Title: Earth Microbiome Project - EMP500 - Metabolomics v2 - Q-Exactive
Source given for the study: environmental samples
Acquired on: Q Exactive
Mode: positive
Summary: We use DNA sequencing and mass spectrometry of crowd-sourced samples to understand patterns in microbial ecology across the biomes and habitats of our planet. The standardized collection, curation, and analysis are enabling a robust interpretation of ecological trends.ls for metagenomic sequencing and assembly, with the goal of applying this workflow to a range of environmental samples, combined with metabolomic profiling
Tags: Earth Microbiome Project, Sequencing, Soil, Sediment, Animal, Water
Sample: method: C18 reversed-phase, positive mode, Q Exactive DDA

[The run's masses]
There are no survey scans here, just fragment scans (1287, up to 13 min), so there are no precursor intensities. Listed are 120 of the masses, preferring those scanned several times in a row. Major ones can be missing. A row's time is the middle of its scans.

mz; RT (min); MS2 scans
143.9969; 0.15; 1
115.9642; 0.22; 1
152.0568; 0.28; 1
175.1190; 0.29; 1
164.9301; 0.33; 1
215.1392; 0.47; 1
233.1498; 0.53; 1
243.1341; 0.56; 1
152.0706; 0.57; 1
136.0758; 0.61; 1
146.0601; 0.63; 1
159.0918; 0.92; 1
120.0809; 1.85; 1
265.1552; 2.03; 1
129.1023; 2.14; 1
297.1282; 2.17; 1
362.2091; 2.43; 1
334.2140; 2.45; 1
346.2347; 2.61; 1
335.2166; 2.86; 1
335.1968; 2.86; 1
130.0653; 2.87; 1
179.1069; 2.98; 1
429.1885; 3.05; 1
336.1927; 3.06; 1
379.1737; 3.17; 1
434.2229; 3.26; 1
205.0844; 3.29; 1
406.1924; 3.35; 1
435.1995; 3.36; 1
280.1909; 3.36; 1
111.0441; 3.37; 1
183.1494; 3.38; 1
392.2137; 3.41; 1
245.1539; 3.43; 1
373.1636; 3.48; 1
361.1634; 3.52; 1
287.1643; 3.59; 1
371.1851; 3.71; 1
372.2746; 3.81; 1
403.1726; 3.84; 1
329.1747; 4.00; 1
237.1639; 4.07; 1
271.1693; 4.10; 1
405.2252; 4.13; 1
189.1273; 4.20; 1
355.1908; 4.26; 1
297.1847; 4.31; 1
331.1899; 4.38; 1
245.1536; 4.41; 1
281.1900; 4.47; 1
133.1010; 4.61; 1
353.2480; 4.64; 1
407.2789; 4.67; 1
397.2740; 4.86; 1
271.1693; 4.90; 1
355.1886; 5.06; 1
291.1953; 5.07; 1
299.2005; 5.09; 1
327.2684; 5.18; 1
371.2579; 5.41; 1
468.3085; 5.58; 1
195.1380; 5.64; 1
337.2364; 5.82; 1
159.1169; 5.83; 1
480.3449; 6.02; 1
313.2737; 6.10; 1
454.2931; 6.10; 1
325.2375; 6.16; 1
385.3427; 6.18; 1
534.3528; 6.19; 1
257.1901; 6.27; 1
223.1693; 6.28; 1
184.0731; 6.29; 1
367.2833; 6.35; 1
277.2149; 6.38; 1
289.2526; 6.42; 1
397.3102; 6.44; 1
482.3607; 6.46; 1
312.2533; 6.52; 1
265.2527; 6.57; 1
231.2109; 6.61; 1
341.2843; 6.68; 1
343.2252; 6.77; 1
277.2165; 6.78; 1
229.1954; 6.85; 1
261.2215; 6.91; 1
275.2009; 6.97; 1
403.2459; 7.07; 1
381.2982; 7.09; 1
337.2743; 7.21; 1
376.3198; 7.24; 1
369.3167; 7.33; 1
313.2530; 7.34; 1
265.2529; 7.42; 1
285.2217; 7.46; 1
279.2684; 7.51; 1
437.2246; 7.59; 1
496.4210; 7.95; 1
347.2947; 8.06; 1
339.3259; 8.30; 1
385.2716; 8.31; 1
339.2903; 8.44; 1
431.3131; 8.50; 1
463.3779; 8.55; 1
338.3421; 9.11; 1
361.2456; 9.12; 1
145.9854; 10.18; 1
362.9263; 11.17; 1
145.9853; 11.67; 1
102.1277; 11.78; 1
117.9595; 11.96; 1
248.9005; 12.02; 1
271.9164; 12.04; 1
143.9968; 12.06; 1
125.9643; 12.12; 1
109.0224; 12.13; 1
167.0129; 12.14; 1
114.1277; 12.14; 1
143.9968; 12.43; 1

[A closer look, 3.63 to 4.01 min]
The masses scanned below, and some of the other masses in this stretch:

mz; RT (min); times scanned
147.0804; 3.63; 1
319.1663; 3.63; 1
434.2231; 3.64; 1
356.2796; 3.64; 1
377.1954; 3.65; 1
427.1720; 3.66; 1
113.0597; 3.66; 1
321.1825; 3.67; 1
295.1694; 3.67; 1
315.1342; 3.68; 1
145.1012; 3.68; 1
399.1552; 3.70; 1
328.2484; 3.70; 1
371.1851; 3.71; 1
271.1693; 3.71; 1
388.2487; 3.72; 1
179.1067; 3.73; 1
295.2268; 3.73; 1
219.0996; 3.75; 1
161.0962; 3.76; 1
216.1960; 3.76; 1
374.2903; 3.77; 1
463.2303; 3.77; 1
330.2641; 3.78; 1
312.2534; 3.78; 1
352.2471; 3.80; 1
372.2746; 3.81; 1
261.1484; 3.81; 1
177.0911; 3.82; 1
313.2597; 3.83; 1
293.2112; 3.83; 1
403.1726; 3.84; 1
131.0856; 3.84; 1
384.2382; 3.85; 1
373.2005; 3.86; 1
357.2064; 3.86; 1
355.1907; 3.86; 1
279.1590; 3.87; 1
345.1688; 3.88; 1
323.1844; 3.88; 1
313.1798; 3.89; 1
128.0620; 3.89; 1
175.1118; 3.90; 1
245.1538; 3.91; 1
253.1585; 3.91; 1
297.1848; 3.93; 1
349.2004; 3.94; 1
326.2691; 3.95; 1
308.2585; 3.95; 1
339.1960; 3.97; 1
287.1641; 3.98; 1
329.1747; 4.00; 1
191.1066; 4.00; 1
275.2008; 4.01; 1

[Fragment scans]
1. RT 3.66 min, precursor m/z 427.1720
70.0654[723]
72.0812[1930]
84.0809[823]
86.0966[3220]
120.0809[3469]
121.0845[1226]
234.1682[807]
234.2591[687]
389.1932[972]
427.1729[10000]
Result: Fragments with one fitting formula: 120.0809 C8H10N+, 86.0966 C5H12N+, 84.0809 C5H10N+, 72.0812 C4H10N+, 70.0654 C4H8N+. No formula scored well. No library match.

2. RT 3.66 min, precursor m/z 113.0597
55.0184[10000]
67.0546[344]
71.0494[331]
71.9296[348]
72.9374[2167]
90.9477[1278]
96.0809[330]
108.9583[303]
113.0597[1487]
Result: Ion formula C6H9O2+; adduct and structure open. This scan alone may not settle the call. Estimated probability 0.97.
Peak formulas, by exact mass:
- 113.0597 = C6H9O2+ (precursor)
- 55.0184 = C3H3O+
Candidates for C6H10O3 [M+H-H2O]+, with the chance of each:
- 2-hydroxypropyl prop-2-enoate, C=CC(=O)OCC(C)O: 0.08
- 3-hydroxypropyl prop-2-enoate, C=CC(=O)OCCCO: 0.03
- something else: 0.89

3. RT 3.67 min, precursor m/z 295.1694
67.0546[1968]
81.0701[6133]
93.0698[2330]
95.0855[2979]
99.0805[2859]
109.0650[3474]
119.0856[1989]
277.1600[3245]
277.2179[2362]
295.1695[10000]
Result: Losses from the precursor: H2O to 277.1600. Fragments with one fitting formula: 119.0856 C9H11+, 109.0650 C7H9O+, 99.0805 C6H11O+, 95.0855 C7H11+, 93.0698 C7H9+, 81.0701 C6H9+, 67.0546 C5H7+. No formula scored well. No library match.

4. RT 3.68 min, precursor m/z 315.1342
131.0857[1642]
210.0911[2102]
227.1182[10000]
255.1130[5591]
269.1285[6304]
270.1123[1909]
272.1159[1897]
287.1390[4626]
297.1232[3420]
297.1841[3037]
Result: Likely formula C17H18N2O4 ([M+H]+, ion C17H19N2O4+). This scan alone may not settle the call. Estimated probability 0.89.
Peak formulas, by exact mass:
- 297.1232 = C17H17N2O3+
- 287.1390 = C16H19N2O3+
- 272.1159 = C15H16N2O3+•
- 270.1123 = C16H16NO3+
- 269.1285 = C16H17N2O2+
- 255.1130 = C15H15N2O2+
- 227.1182 = C14H15N2O+
- 210.0911 = C14H12NO+
Candidates for C17H18N2O4 [M+H]+, with the chance of each:
- C=CC1=C(C)C(=O)NC1=Cc1[nH]c(C=O)c(CCC(=O)O)c1C: 0.16
- C=CC1=C(C)C(=Cc2[nH]c(C=O)c(CCC(=O)O)c2C)NC1=O: 0.08
- something else: 0.76

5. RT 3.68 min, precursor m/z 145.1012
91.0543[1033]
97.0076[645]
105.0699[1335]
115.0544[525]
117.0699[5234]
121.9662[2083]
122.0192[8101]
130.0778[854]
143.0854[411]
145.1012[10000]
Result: Ion formula C11H13+; adduct and structure open.

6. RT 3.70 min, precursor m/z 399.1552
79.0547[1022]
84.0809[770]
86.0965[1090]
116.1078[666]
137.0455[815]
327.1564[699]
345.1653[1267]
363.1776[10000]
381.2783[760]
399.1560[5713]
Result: Tentative composition C21H23N2O6+. This ion alone may not settle the call. Much of the strong signal is not assigned to this ion.

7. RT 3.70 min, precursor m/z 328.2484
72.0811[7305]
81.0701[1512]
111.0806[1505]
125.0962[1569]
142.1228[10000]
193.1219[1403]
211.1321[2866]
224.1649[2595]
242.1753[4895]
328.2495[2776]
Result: Tentative composition C18H34NO4+. This ion alone may not settle the call. Estimated probability 0.74.
Peak formulas, by exact mass:
- 328.2495 = C18H34NO4+ (precursor)
- 242.1753 = C13H24NO3+
- 224.1649 = C13H22NO2+
- 211.1321 = C12H19O3+
- 142.1228 = C8H16NO+
- 125.0962 = C8H13O+
- 111.0806 = C7H11O+
- 81.0701 = C6H9+
- 72.0811 = C4H10N+

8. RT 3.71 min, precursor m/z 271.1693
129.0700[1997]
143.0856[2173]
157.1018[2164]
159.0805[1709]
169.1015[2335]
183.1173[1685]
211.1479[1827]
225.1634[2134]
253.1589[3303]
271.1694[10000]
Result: Ion formula C18H23O2+; adduct and structure open. Estimated probability 1.00.
Peak formulas, by exact mass:
- 271.1694 = C18H23O2+ (precursor)
- 253.1589 = C18H21O+
- 225.1634 = C17H21+
- 211.1479 = C16H19+
- 183.1173 = C14H15+
- 169.1015 = C13H13+
- 159.0805 = C11H11O+
- 157.1018 = C12H13+
- 143.0856 = C11H11+
- 129.0700 = C10H9+

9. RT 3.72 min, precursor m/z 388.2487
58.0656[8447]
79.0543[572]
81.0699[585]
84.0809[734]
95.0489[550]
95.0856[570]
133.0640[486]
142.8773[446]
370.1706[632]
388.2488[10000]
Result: Tentative composition C23H34NO4+. Estimated probability 0.81.
Peak formulas, by exact mass:
- 388.2488 = C23H34NO4+ (precursor)
- 133.0640 = C9H9O+
- 95.0856 = C7H11+
- 95.0489 = C6H7O+
- 84.0809 = C5H10N+
- 81.0699 = C6H9+
- 79.0543 = C6H7+
- 58.0656 = C3H8N+
Candidates for C23H33NO4 [M+H]+, with the chance of each:
- CC1CC(OC(=O)C(OC(=O)C2CCCC2)c2ccccc2)CC(C)(C)N1C: 0.13
- something else: 0.87

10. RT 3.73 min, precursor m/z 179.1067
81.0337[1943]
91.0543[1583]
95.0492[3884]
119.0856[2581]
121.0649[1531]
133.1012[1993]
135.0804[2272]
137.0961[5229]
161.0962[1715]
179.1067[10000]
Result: Ion formula C11H15O2+; adduct and structure open. Estimated probability 1.00.
Peak formulas, by exact mass:
- 179.1067 = C11H15O2+ (precursor)
- 161.0962 = C11H13O+
- 137.0961 = C9H13O+
- 135.0804 = C9H11O+
- 121.0649 = C8H9O+
- 119.0856 = C9H11+
- 95.0492 = C6H7O+
- 91.0543 = C7H7+
- 81.0337 = C5H5O+

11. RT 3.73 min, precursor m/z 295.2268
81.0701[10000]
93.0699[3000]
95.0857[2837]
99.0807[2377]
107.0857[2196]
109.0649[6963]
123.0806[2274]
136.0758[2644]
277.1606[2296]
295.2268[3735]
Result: Ion formula C18H31O3+; adduct and structure open. Estimated probability 1.00.
Peak formulas, by exact mass:
- 295.2268 = C18H31O3+ (precursor)
- 123.0806 = C8H11O+
- 109.0649 = C7H9O+
- 107.0857 = C8H11+
- 99.0807 = C6H11O+
- 95.0857 = C7H11+
- 93.0699 = C7H9+
- 81.0701 = C6H9+

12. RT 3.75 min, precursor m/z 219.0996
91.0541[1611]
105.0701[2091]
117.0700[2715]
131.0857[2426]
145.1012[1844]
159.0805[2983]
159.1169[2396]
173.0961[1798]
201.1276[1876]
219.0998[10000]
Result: Ion formula C11H16NaO3+; adduct and structure open. This ion alone may not settle the call. Estimated probability 0.98.
Peak formulas, by exact mass:
- 219.0998 = C11H16NaO3+ (precursor)
- 159.0805 = C11H11O+
- 117.0700 = C9H9+
- 105.0701 = C8H9+
- 91.0541 = C7H7+

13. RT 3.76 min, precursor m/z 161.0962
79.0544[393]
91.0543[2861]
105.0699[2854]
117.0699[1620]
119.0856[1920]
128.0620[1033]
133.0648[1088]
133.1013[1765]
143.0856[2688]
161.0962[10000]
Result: Ion formula C11H13O+; adduct and structure open. Estimated probability 1.00.
Peak formulas, by exact mass:
- 161.0962 = C11H13O+ (precursor)
- 143.0856 = C11H11+
- 133.0648 = C9H9O+
- 128.0620 = C10H8+•
- 119.0856 = C9H11+
- 117.0699 = C9H9+
- 105.0699 = C8H9+
- 91.0543 = C7H7+
- 79.0544 = C6H7+

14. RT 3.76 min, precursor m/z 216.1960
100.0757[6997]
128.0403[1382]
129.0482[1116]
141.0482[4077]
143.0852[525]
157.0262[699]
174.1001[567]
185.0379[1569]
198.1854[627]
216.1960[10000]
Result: Likely formula C12H25NO2 ([M+H]+, ion C12H26NO2+).

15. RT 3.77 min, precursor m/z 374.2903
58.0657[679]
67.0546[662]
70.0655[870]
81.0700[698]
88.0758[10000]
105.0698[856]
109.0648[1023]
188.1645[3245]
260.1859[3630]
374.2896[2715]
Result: Tentative composition C20H40NO5+. Estimated probability 0.84.
Peak formulas, by exact mass:
- 374.2896 = C20H40NO5+ (precursor)
- 260.1859 = C13H26NO4+
- 188.1645 = C10H22NO2+
- 109.0648 = C7H9O+
- 105.0698 = C8H9+
- 88.0758 = C4H10NO+
- 81.0700 = C6H9+
- 70.0655 = C4H8N+
- 67.0546 = C5H7+
- 58.0657 = C3H8N+

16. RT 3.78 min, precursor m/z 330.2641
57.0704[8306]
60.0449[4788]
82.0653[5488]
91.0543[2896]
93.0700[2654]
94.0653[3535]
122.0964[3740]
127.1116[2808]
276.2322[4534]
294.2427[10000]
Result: Likely formula C18H35NO4 ([M+H]+, ion C18H36NO4+). Estimated probability 0.94.
Peak formulas, by exact mass:
- 294.2427 = C18H32NO2+
- 276.2322 = C18H30NO+
- 127.1116 = C8H15O+
- 122.0964 = C8H12N+
- 94.0653 = C6H8N+
- 93.0700 = C7H9+
- 91.0543 = C7H7+
- 82.0653 = C5H8N+
- 60.0449 = C2H6NO+
- 57.0704 = C4H9+

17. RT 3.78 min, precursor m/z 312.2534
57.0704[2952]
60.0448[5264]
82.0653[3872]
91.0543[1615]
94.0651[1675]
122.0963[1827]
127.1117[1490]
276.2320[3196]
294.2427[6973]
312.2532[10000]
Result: Comes out with scan 16, and together they fit one molecule, C18H35NO4, as [M+H]+ there and [M+H-H2O]+ here. The ion is then C18H34NO3+.
Peak formulas, by exact mass:
- 312.2532 = C18H34NO3+ (precursor)
- 294.2427 = C18H32NO2+
- 276.2320 = C18H30NO+
- 127.1117 = C8H15O+
- 122.0963 = C8H12N+
- 94.0651 = C6H8N+
- 91.0543 = C7H7+
- 82.0653 = C5H8N+
- 60.0448 = C2H6NO+
- 57.0704 = C4H9+

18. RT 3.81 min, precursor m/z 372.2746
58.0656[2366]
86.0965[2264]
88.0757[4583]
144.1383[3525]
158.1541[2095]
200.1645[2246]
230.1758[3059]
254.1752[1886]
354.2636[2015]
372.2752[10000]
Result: Tentative composition C20H38NO5+. Estimated probability 0.89.
Peak formulas, by exact mass:
- 372.2752 = C20H38NO5+ (precursor)
- 354.2636 = C20H36NO4+
- 254.1752 = C14H24NO3+
- 230.1758 = C12H24NO3+
- 200.1645 = C11H22NO2+
- 158.1541 = C9H20NO+
- 144.1383 = C8H18NO+
- 88.0757 = C4H10NO+
- 86.0965 = C5H12N+
- 58.0656 = C3H8N+

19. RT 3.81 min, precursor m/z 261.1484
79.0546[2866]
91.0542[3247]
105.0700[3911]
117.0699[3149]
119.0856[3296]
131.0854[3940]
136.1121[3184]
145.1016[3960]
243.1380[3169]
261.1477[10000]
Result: Ion formula C16H21O3+; adduct and structure open. Estimated probability 1.00.
Peak formulas, by exact mass:
- 261.1477 = C16H21O3+ (precursor)
- 243.1380 = C16H19O2+
- 119.0856 = C9H11+
- 117.0699 = C9H9+
- 105.0700 = C8H9+
- 91.0542 = C7H7+
- 79.0546 = C6H7+

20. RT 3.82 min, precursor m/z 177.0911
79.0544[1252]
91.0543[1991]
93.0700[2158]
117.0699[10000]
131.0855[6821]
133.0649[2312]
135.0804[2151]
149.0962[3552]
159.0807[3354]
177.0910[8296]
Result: Ion formula C11H13O2+; adduct and structure open. Estimated probability 1.00.
Peak formulas, by exact mass:
- 177.0910 = C11H13O2+ (precursor)
- 159.0807 = C11H11O+
- 149.0962 = C10H13O+
- 135.0804 = C9H11O+
- 133.0649 = C9H9O+
- 117.0699 = C9H9+
- 93.0700 = C7H9+
- 91.0543 = C7H7+
- 79.0544 = C6H7+

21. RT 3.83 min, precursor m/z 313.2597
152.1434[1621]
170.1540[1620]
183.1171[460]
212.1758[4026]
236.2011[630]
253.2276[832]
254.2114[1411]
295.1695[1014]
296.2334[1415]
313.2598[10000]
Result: Likely formula C16H32N4O2 ([M+H]+, ion C16H33N4O2+). Estimated probability 0.88.
Peak formulas, by exact mass:
- 313.2598 = C16H33N4O2+ (precursor)
- 296.2334 = C16H30N3O2+
- 254.2114 = C15H28NO2+
- 253.2276 = C15H29N2O+
- 236.2011 = C15H26NO+
- 212.1758 = C11H22N3O+
- 170.1540 = C10H20NO+
- 152.1434 = C10H18N+

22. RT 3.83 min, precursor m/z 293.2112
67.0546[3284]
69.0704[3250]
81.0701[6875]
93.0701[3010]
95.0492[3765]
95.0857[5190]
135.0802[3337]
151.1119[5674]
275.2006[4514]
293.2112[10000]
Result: [M+H-H2O]+ of FA 18:3;O2, C18H30O4; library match, given at the level the spectrum supports. Class: fatty acid.
Peak formulas, by exact mass:
- 293.2112 = C18H29O3+ (precursor)
- 275.2006 = C18H27O2+
- 151.1119 = C10H15O+
- 135.0802 = C9H11O+
- 95.0857 = C7H11+
- 95.0492 = C6H7O+
- 93.0701 = C7H9+
- 81.0701 = C6H9+
- 69.0704 = C5H9+
- 67.0546 = C5H7+

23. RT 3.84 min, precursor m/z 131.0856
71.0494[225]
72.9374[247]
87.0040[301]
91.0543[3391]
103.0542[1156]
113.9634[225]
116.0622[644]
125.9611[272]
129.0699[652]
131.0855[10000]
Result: Ion formula C10H11+; adduct and structure open. Estimated probability 0.94.
Peak formulas, by exact mass:
- 116.0622 = C9H8+•
- 103.0542 = C8H7+
- 91.0543 = C7H7+

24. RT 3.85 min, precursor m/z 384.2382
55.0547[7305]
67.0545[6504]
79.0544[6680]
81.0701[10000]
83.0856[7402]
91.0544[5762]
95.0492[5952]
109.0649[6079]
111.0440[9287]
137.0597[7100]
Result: Likely formula C20H30O6 ([M+NH4]+, ion C20H34NO6+). Estimated probability 0.93.
Peak formulas, by exact mass:
- 137.0597 = C8H9O2+
- 111.0440 = C6H7O2+
- 109.0649 = C7H9O+
- 95.0492 = C6H7O+
- 91.0544 = C7H7+
- 83.0856 = C6H11+
- 81.0701 = C6H9+
- 79.0544 = C6H7+
- 67.0545 = C5H7+
- 55.0547 = C4H7+

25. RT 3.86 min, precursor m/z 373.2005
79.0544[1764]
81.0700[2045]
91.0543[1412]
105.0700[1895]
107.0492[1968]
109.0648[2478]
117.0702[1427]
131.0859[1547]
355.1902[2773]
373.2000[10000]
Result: Ion formula C22H29O5+; adduct and structure open. Estimated probability 1.00.
Peak formulas, by exact mass:
- 373.2000 = C22H29O5+ (precursor)
- 355.1902 = C22H27O4+
- 117.0702 = C9H9+
- 109.0648 = C7H9O+
- 107.0492 = C7H7O+
- 105.0700 = C8H9+
- 91.0543 = C7H7+
- 81.0700 = C6H9+
- 79.0544 = C6H7+

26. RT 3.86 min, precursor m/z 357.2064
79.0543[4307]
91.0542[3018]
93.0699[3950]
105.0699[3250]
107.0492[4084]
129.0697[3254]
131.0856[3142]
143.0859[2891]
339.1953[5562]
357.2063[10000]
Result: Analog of Gestoden (C#CC1(O)C=CC2C3CC=C4CC(=O)CCC4C3CCC21CC); mass difference +46.0055, +CH2O2. Likely C22H28O4, observed as [M+H]+. The scaffold is a hypothesis.
Peak formulas, by exact mass:
- 357.2063 = C22H29O4+ (precursor)
- 339.1953 = C22H27O3+
- 143.0859 = C11H11+
- 129.0697 = C10H9+
- 107.0492 = C7H7O+
- 105.0699 = C8H9+
- 93.0699 = C7H9+
- 91.0542 = C7H7+
- 79.0543 = C6H7+

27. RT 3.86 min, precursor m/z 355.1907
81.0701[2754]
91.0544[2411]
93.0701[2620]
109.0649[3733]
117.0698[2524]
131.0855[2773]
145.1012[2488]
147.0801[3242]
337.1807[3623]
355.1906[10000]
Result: Ion formula C22H27O4+; adduct and structure open. Estimated probability 0.99.
Peak formulas, by exact mass:
- 355.1906 = C22H27O4+ (precursor)
- 337.1807 = C22H25O3+
- 147.0801 = C10H11O+
- 117.0698 = C9H9+
- 109.0649 = C7H9O+
- 93.0701 = C7H9+
- 91.0544 = C7H7+
- 81.0701 = C6H9+

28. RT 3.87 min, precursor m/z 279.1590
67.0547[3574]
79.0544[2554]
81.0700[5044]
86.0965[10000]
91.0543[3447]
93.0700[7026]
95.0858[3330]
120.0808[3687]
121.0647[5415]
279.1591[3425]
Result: Fragments with one fitting formula: 121.0647 C8H9O+, 120.0808 C8H10N+, 95.0858 C7H11+, 93.0700 C7H9+, 91.0543 C7H7+, 86.0965 C5H12N+, 81.0700 C6H9+, 79.0544 C6H7+, 67.0547 C5H7+. No formula scored well. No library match.

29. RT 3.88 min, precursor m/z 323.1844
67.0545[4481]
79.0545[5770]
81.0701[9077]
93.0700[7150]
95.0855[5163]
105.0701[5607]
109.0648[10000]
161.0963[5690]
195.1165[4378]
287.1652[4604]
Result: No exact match. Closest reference: 18-hydroxycortisol, CC12CCC(=O)C=C1CCC1C2C(O)CC2(CO)C1CCC2(O)C(=O)CO ([M+H]+ 379.2115), shifted by -56.0262 (-C3H4O). Likely C18H26O5, observed as [M+H]+. The formula is firmer than the structure.
Peak formulas, by exact mass:
- 161.0963 = C11H13O+
- 109.0648 = C7H9O+
- 105.0701 = C8H9+
- 95.0855 = C7H11+
- 93.0700 = C7H9+
- 81.0701 = C6H9+
- 79.0545 = C6H7+
- 67.0545 = C5H7+

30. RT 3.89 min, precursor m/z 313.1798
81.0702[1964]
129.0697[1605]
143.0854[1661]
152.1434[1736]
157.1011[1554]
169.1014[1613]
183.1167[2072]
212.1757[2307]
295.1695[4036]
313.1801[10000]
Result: Ion formula C20H25O3+; adduct and structure open. Estimated probability 1.00.
Peak formulas, by exact mass:
- 313.1801 = C20H25O3+ (precursor)
- 295.1695 = C20H23O2+
- 183.1167 = C14H15+
- 169.1014 = C13H13+
- 157.1011 = C12H13+
- 143.0854 = C11H11+
- 129.0697 = C10H9+
- 81.0702 = C6H9+

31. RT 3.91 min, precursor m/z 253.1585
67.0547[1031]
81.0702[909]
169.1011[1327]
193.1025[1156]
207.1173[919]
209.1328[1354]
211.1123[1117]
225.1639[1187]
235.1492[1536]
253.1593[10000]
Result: Ion formula C18H21O+; adduct and structure open. Estimated probability 0.99.
Peak formulas, by exact mass:
- 253.1593 = C18H21O+ (precursor)
- 235.1492 = C18H19+
- 225.1639 = C17H21+
- 211.1123 = C15H15O+
- 209.1328 = C16H17+
- 207.1173 = C16H15+
- 169.1011 = C13H13+
- 81.0702 = C6H9+
- 67.0547 = C5H7+

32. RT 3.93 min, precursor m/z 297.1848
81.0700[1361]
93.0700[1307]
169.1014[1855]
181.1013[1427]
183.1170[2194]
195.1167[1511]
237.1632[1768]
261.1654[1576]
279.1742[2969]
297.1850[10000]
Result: Ion formula C20H25O2+; adduct and structure open. Estimated probability 1.00.
Peak formulas, by exact mass:
- 297.1850 = C20H25O2+ (precursor)
- 279.1742 = C20H23O+
- 237.1632 = C18H21+
- 195.1167 = C15H15+
- 183.1170 = C14H15+
- 181.1013 = C14H13+
- 169.1014 = C13H13+
- 93.0700 = C7H9+
- 81.0700 = C6H9+

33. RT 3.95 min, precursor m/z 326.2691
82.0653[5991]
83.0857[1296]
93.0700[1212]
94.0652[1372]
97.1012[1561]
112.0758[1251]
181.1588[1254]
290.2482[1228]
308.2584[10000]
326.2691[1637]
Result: Tentatively the lipid SPB 19:3;O3 (C19H35NO3, [M+H]+). Estimated probability 0.75.
Peak formulas, by exact mass:
- 326.2691 = C19H36NO3+ (precursor)
- 308.2584 = C19H34NO2+
- 290.2482 = C19H32NO+
- 181.1588 = C12H21O+
- 112.0758 = C6H10NO+
- 97.1012 = C7H13+
- 94.0652 = C6H8N+
- 93.0700 = C7H9+
- 83.0857 = C6H11+
- 82.0653 = C5H8N+

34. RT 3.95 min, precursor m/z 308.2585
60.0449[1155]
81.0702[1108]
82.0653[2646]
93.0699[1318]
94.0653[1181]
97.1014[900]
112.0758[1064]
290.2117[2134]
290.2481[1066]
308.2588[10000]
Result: Comes out with scan 33, and together they fit one molecule, C19H35NO3, as [M+H]+ there and [M+H-H2O]+ here. So this ion is probably C19H34NO2+.
Peak formulas, by exact mass:
- 308.2588 = C19H34NO2+ (precursor)
- 290.2481 = C19H32NO+
- 112.0758 = C6H10NO+
- 97.1014 = C7H13+
- 94.0653 = C6H8N+
- 93.0699 = C7H9+
- 82.0653 = C5H8N+
- 81.0702 = C6H9+
- 60.0449 = C2H6NO+

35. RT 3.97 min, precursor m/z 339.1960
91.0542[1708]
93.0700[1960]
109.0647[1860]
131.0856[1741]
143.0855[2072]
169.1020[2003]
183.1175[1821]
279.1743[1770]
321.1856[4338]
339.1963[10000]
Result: Ion formula C22H27O3+; adduct and structure open. Estimated probability 1.00.
Peak formulas, by exact mass:
- 339.1963 = C22H27O3+ (precursor)
- 321.1856 = C22H25O2+
- 279.1743 = C20H23O+
- 183.1175 = C14H15+
- 169.1020 = C13H13+
- 143.0855 = C11H11+
- 109.0647 = C7H9O+
- 93.0700 = C7H9+
- 91.0542 = C7H7+

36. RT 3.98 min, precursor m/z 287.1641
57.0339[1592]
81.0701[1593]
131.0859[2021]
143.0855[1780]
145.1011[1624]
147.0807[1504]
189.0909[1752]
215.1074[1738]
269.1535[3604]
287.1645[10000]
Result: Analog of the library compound (CCCCC=CC=CC1=C(C=CCCCCC(=O)O)CCC1=O); mass difference -30.0470, -C2H6. That gives C18H22O3 ([M+H]+). The formula is firmer than the structure.
Peak formulas, by exact mass:
- 287.1645 = C18H23O3+ (precursor)
- 269.1535 = C18H21O2+
- 215.1074 = C14H15O2+
- 147.0807 = C10H11O+
- 143.0855 = C11H11+
- 81.0701 = C6H9+

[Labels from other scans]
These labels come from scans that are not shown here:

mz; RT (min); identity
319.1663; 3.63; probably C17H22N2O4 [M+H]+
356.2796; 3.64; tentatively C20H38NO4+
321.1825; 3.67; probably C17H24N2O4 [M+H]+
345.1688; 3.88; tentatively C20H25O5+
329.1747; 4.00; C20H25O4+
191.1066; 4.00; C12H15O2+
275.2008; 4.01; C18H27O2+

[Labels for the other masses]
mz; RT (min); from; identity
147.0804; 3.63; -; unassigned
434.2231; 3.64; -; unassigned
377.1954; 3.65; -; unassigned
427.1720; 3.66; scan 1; unassigned
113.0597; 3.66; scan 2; probably C6H9O2+
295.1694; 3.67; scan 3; unassigned
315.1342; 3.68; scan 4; probably C17H18N2O4 [M+H]+
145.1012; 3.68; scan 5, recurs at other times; probably C11H13+ (perhaps background, or a peak's tail)
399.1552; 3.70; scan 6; tentatively C21H23N2O6+ (the spectrum may be mixed)
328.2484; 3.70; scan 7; tentatively C18H34NO4+
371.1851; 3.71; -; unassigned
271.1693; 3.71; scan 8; C18H23O2+
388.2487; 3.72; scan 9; tentatively C23H34NO4+
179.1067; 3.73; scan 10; C11H15O2+
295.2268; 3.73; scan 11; C18H31O3+
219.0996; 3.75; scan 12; probably C11H16NaO3+
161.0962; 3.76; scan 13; C11H13O+
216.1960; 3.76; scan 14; probably C12H25NO2 [M+H]+
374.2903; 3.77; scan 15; tentatively C20H40NO5+
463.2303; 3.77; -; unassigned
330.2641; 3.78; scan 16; probably C18H35NO4 [M+H]+
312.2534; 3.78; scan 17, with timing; probably [M+H-H2O]+ of the molecule that gives 330.2641 (C18H35NO4)
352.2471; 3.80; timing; probably [M+Na]+ of the molecule that gives 330.2641 (C18H35NO4)
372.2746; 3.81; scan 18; tentatively C20H38NO5+
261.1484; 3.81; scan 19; C16H21O3+
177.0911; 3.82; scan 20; C11H13O2+
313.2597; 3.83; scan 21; probably C16H32N4O2 [M+H]+
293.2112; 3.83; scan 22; putatively FA 18:3;O2, C18H30O4 [M+H-H2O]+
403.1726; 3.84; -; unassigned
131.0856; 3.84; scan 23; C10H11+
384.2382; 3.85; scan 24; probably C20H30O6 [M+NH4]+
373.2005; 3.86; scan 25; C22H29O5+
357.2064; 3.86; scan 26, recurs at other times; probably C22H28O4 [M+H]+ (perhaps background, or a peak's tail)
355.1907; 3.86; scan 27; C22H27O4+
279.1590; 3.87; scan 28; unassigned
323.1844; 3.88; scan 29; probably C18H26O5 [M+H]+
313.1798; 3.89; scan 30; C20H25O3+
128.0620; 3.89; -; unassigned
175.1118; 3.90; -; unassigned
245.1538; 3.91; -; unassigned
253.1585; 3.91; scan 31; C18H21O+
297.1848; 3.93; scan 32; C20H25O2+
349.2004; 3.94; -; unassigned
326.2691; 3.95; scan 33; tentatively SPB 19:3;O3, C19H35NO3 [M+H]+
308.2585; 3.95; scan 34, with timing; probably [M+H-H2O]+ of the molecule that gives 326.2691 (tentatively SPB 19:3;O3)
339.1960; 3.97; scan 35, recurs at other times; C22H27O3+ (perhaps background, or a peak's tail)
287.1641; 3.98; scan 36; probably C18H22O3 [M+H]+

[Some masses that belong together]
- At 3.78 min, 3 masses probably come from one molecule, C18H35NO4: 330.2641 [M+H]+, 352.2471 [M+Na]+ and 312.2534 [M+H-H2O]+.
- At 3.95 min, 2 masses probably come from one molecule, tentatively SPB 19:3;O3 (C19H35NO3): 326.2691 [M+H]+ and 308.2585 [M+H-H2O]+.